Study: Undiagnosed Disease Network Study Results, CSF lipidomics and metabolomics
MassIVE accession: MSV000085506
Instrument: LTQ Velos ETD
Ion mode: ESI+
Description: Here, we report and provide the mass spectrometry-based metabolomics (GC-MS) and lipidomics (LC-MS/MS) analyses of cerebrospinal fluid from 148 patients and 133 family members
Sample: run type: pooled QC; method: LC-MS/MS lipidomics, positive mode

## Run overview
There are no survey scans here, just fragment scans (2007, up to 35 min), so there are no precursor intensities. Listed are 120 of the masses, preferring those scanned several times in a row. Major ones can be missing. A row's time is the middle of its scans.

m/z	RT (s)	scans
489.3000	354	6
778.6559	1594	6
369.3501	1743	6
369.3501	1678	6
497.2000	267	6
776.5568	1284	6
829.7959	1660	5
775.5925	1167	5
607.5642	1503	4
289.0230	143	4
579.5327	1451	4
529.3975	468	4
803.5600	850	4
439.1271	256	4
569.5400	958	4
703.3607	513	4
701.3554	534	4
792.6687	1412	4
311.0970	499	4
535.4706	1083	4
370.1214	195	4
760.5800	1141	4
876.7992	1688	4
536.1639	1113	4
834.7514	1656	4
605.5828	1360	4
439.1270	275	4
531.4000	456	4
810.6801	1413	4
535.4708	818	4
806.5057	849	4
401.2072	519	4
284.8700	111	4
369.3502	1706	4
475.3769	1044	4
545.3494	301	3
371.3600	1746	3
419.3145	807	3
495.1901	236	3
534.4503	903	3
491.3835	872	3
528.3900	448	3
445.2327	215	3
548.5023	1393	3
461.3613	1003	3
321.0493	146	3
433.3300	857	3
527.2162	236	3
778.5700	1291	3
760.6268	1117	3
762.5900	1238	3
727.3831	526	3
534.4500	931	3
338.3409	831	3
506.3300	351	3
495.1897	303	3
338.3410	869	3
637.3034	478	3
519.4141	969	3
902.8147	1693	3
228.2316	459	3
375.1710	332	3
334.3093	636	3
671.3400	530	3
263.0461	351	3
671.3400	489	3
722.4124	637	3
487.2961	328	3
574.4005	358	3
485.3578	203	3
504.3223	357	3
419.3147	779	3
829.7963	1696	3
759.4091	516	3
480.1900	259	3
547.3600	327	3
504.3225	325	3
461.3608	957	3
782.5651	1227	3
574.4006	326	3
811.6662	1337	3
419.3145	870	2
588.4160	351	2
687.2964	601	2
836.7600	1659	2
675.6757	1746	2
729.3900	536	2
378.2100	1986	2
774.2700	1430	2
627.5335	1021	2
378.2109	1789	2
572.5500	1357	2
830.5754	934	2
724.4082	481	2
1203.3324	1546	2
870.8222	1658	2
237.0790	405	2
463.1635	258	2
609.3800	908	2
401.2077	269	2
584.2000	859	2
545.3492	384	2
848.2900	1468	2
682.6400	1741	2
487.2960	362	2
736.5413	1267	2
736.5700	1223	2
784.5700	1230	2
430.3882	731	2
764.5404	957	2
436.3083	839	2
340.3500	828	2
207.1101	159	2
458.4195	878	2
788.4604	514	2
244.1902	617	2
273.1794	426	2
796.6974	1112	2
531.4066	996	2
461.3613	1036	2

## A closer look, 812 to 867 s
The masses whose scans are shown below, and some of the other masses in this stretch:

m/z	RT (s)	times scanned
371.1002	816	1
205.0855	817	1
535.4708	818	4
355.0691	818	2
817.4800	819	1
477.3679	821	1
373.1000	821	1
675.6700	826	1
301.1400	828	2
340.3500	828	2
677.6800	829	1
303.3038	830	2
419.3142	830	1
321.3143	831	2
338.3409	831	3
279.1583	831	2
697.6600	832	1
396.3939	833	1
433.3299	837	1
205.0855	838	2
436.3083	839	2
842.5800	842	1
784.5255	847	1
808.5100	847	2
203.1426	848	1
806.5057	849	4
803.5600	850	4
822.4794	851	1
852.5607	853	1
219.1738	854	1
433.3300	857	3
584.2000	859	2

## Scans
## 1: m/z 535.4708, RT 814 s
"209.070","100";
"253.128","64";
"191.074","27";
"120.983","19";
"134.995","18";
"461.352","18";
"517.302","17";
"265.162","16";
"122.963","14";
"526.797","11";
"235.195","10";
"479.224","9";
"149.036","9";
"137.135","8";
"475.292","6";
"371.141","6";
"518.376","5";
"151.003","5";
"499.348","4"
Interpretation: Composition C34H63O4+; not identified further. A better scan would help confirm this.

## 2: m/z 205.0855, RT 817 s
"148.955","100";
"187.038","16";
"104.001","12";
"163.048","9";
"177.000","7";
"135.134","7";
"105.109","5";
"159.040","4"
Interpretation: Tentative composition C12H13O3+. A better scan would help confirm this. Much of the strong signal is not assigned to this ion.

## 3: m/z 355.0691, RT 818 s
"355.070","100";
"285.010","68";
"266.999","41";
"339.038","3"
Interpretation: Likely siloxane background ion.

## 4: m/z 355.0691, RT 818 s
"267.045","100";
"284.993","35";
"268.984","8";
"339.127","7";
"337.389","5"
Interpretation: Likely siloxane background ion. A better scan would help confirm this.

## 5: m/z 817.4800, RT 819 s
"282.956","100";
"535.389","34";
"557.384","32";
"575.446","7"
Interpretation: Composition C40H75NaO13P+; not identified further. A better scan would help confirm this.

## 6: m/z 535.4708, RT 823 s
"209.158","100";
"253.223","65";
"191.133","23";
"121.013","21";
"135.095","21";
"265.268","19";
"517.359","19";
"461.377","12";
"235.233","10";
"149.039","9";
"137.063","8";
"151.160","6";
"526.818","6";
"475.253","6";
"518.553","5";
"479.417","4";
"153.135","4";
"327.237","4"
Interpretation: Composition C34H63O4+; not identified further. A better scan would help confirm this. Much of the strong signal is not assigned to this ion.

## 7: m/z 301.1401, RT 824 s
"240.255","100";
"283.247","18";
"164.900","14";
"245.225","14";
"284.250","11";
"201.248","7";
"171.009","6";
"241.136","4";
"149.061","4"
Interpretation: Composition C16H22NaO4+; not identified further. Another ion of the same compound would help confirm this.

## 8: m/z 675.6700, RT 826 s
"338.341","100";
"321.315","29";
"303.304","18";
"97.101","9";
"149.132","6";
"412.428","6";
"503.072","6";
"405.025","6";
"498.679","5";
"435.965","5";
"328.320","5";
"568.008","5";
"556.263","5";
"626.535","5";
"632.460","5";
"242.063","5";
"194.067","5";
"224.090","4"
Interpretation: Possibly a dimer of the ion at 338.341. Low-mass fragments fit 149.132 C11H17+, 97.101 C7H13+. Formula: undetermined. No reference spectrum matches.

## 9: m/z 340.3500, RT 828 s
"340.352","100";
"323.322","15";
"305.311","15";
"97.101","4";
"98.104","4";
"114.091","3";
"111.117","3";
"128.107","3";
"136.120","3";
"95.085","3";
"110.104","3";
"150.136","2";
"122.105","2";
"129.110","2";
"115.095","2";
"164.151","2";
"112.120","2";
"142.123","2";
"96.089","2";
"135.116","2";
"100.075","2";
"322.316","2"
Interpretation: Low-mass fragments fit 135.116 C10H15+, 128.107 C7H14NO+, 114.091 C6H12NO+, 111.117 C8H15+, 100.075 C5H10NO+, 97.101 C7H13+, 95.085 C7H11+. Formula: undetermined. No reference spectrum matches.

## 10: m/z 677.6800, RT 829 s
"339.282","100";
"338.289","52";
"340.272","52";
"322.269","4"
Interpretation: Tentative composition C44H87N2O2+. The selected precursor is its M+2 isotope peak.

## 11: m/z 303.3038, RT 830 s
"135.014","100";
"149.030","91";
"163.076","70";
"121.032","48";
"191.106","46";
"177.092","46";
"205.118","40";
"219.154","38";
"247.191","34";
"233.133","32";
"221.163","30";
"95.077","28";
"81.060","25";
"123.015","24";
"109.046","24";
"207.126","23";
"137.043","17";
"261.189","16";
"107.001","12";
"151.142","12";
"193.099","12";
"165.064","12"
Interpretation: Composition C22H39+; not identified further. A better scan would help confirm this. Much of the strong signal is not assigned to this ion.

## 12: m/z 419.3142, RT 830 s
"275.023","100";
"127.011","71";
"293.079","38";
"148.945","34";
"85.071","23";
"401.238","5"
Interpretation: Composition C26H43O4+; not identified further. A better scan would help confirm this. Much of the strong signal is not assigned to this ion.

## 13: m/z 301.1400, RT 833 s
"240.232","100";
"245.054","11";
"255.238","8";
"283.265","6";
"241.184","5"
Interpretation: Tentative composition C16H22NaO4+. Another ion of the same compound would help confirm this.

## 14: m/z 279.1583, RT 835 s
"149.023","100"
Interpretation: C16H23O4+; most likely C16H22O4 as [M+H]+. No structure assigned. Likely class: Benzene and substituted derivatives.
Candidates for C16H22O4 [M+H]+, with the chance of each:
Dibutyl phthalate, CCCCOC(=O)c1ccccc1C(=O)OCCCC: 0.27
Diisobutyl phthalate, CC(C)COC(=O)c1ccccc1C(=O)OCC(C)C: 0.08
Octyl hydrogen phthalate, CCCCCCCCOC(=O)c1ccccc1C(=O)O: 0.07
not listed: 0.58
Annotated peaks:
m/z 149.023 C8H5O3+ (loss of C8H18O)

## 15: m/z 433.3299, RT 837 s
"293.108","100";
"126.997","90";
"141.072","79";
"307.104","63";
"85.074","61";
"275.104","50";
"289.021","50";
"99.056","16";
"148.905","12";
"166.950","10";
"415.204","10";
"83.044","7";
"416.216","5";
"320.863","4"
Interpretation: Tentative composition C27H45O4+. A better scan would help confirm this. Much of the strong signal is not assigned to this ion.

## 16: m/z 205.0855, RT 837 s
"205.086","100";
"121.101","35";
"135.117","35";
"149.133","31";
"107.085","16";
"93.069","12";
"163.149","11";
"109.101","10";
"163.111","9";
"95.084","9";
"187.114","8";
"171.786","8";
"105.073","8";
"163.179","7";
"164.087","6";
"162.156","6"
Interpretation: Composition C12H13O3+; not identified further. A better scan would help confirm this.

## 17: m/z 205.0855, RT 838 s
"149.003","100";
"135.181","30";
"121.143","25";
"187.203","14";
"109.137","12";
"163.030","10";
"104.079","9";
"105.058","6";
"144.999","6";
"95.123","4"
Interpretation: Tentative composition C12H13O3+. A better scan would help confirm this. Much of the strong signal is not assigned to this ion.

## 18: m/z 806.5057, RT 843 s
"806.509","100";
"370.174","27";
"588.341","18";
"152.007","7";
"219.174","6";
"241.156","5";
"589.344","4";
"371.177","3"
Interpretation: Tentatively CC(C)Cc1cc(Cn2c(=O)n(Cc3cc(CC(C)C)c(O)c(C(C)(C)C)c3)c(=O)n(Cc3cc(CC(C)C)c(O)c(C(C)(C)C)c3)c2=O)cc(C(C)(C)C)c1O or a related isomer (C48H69N3O6, [M+Na]+).
Annotated peaks:
m/z 806.509 C48H69N3NaO6+ (precursor)
m/z 370.174 C18H25N3NaO4+
m/z 241.156 C15H22NaO+
m/z 219.174 C15H23O+
m/z 152.007 C3H3N3NaO3+

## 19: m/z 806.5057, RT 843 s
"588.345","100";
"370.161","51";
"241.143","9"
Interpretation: C48H69N3NaO6+; most likely C48H69N3O6 as [M+Na]+. No structure assigned. Likely class: Benzene and substituted derivatives. A better scan would help confirm this.
Annotated peaks:
m/z 588.345 C38H47NNaO3+
m/z 370.161 C19H25NNaO5+
m/z 241.143 C13H21O4+

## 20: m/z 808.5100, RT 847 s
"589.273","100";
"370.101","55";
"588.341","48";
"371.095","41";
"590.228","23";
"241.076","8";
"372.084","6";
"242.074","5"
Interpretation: Tentative composition C48H69N3NaO6+. The selected precursor is its M+2 isotope peak.

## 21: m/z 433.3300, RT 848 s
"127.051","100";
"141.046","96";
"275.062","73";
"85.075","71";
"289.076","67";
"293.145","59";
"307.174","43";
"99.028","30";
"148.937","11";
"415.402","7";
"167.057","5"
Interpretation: Tentative composition C27H45O4+. A better scan would help confirm this. Much of the strong signal is not assigned to this ion.

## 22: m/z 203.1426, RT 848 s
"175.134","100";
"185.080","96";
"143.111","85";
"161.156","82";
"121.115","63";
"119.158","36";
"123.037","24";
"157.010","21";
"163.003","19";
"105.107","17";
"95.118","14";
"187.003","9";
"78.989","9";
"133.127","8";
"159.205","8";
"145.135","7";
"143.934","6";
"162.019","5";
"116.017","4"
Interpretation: Tentative composition C14H19O+. A better scan would help confirm this. Much of the strong signal is not assigned to this ion.

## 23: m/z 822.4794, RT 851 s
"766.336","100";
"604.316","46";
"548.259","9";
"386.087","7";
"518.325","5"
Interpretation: Appears at about the same time as scan 18, and the two masses fit one molecule, C48H69N3O6, as [M+Na]+ there and [M+K]+ here. That would make the ion C48H69KN3O6+.

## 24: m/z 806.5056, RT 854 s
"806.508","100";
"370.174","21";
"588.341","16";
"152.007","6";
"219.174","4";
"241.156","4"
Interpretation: Tentatively CC(C)Cc1cc(Cn2c(=O)n(Cc3cc(CC(C)C)c(O)c(C(C)(C)C)c3)c(=O)n(Cc3cc(CC(C)C)c(O)c(C(C)(C)C)c3)c2=O)cc(C(C)(C)C)c1O or a related isomer (C48H69N3O6, [M+Na]+). Likely class: Benzene and substituted derivatives.
Annotated peaks:
m/z 806.508 C48H69N3NaO6+ (precursor)
m/z 370.174 C18H25N3NaO4+
m/z 241.156 C15H22NaO+
m/z 219.174 C15H23O+
m/z 152.007 C3H3N3NaO3+

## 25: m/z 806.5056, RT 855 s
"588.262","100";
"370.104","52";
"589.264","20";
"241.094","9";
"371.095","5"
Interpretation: Tentative composition C48H69N3NaO6+. A better scan would help confirm this. Much of the strong signal is not assigned to this ion.

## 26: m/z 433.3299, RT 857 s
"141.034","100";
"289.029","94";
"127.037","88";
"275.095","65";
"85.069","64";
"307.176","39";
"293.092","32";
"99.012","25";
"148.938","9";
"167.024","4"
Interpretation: Tentative composition C27H45O4+. A better scan would help confirm this. Much of the strong signal is not assigned to this ion.

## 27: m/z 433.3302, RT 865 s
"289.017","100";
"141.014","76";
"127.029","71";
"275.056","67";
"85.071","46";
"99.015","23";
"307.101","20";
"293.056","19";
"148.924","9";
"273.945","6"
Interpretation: Tentative composition C27H45O4+. A better scan would help confirm this. Much of the strong signal is not assigned to this ion.

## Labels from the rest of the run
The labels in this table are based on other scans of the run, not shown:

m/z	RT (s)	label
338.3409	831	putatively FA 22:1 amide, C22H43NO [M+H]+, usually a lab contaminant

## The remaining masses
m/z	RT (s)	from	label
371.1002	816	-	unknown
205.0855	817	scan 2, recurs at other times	tentatively C12H13O3+ (the spectrum may be mixed) (perhaps background, or a peak's tail)
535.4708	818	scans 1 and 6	probably C34H63O4+
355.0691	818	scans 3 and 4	probably a siloxane background ion
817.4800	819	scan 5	probably C40H75NaO13P+
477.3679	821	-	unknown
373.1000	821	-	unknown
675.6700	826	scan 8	unknown
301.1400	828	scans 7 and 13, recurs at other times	probably C16H22NaO4+ (perhaps background, or a peak's tail)
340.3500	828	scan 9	unknown
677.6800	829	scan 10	perhaps an isotope peak of C44H87N2O2+
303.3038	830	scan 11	probably C22H39+ (the spectrum may be mixed)
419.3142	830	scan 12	probably C26H43O4+ (the spectrum may be mixed)
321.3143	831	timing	probably [M+H-NH3]+ of the molecule that gives 338.3409 (putatively FA 22:1 amide), usually a lab contaminant
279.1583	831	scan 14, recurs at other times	probably C16H22O4 [M+H]+ (perhaps background, or a peak's tail)
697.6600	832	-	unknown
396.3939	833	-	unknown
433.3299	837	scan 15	tentatively C27H45O4+ (the spectrum may be mixed)
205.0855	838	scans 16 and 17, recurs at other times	probably C12H13O3+ (perhaps background, or a peak's tail)
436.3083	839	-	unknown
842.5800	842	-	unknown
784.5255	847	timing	probably [M+H]+ of the molecule that gives 806.5057 (C48H69N3O6), usually a lab contaminant
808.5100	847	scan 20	perhaps an isotope peak of C48H69N3NaO6+
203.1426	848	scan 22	tentatively C14H19O+ (the spectrum may be mixed)
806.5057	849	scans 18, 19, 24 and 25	tentatively CC(C)Cc1cc(Cn2c(=O)n(Cc3cc(CC(C)C)c(O)c(C(C)(C)C)c3)c(=O)n(Cc3cc(CC(C)C)c(O)c(C(C)(C)C)c3)c2=O)cc(C(C)(C)C)c1O or an isomer, C48H69N3O6 [M+Na]+, usually a lab contaminant
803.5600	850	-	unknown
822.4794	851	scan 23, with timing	probably [M+K]+ of the molecule that gives 806.5057 (C48H69N3O6), usually a lab contaminant
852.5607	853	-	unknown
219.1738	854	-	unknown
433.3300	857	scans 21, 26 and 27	tentatively C27H45O4+ (the spectrum may be mixed)
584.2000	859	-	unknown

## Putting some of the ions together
- At 831 s, 2 masses probably come from one molecule, putatively FA 22:1 amide (C22H43NO), usually a lab contaminant: 338.3409 [M+H]+ and 321.3143 [M+H-NH3]+.
- At 849 s, 3 masses probably come from one molecule, tentatively CC(C)Cc1cc(Cn2c(=O)n(Cc3cc(CC(C)C)c(O)c(C(C)(C)C)c3)c(=O)n(Cc3cc(CC(C)C)c(O)c(C(C)(C)C)c3)c2=O)cc(C(C)(C)C)c1O or an isomer (C48H69N3O6), usually a lab contaminant: 806.5057 [M+Na]+, 784.5255 [M+H]+ and 822.4794 [M+K]+.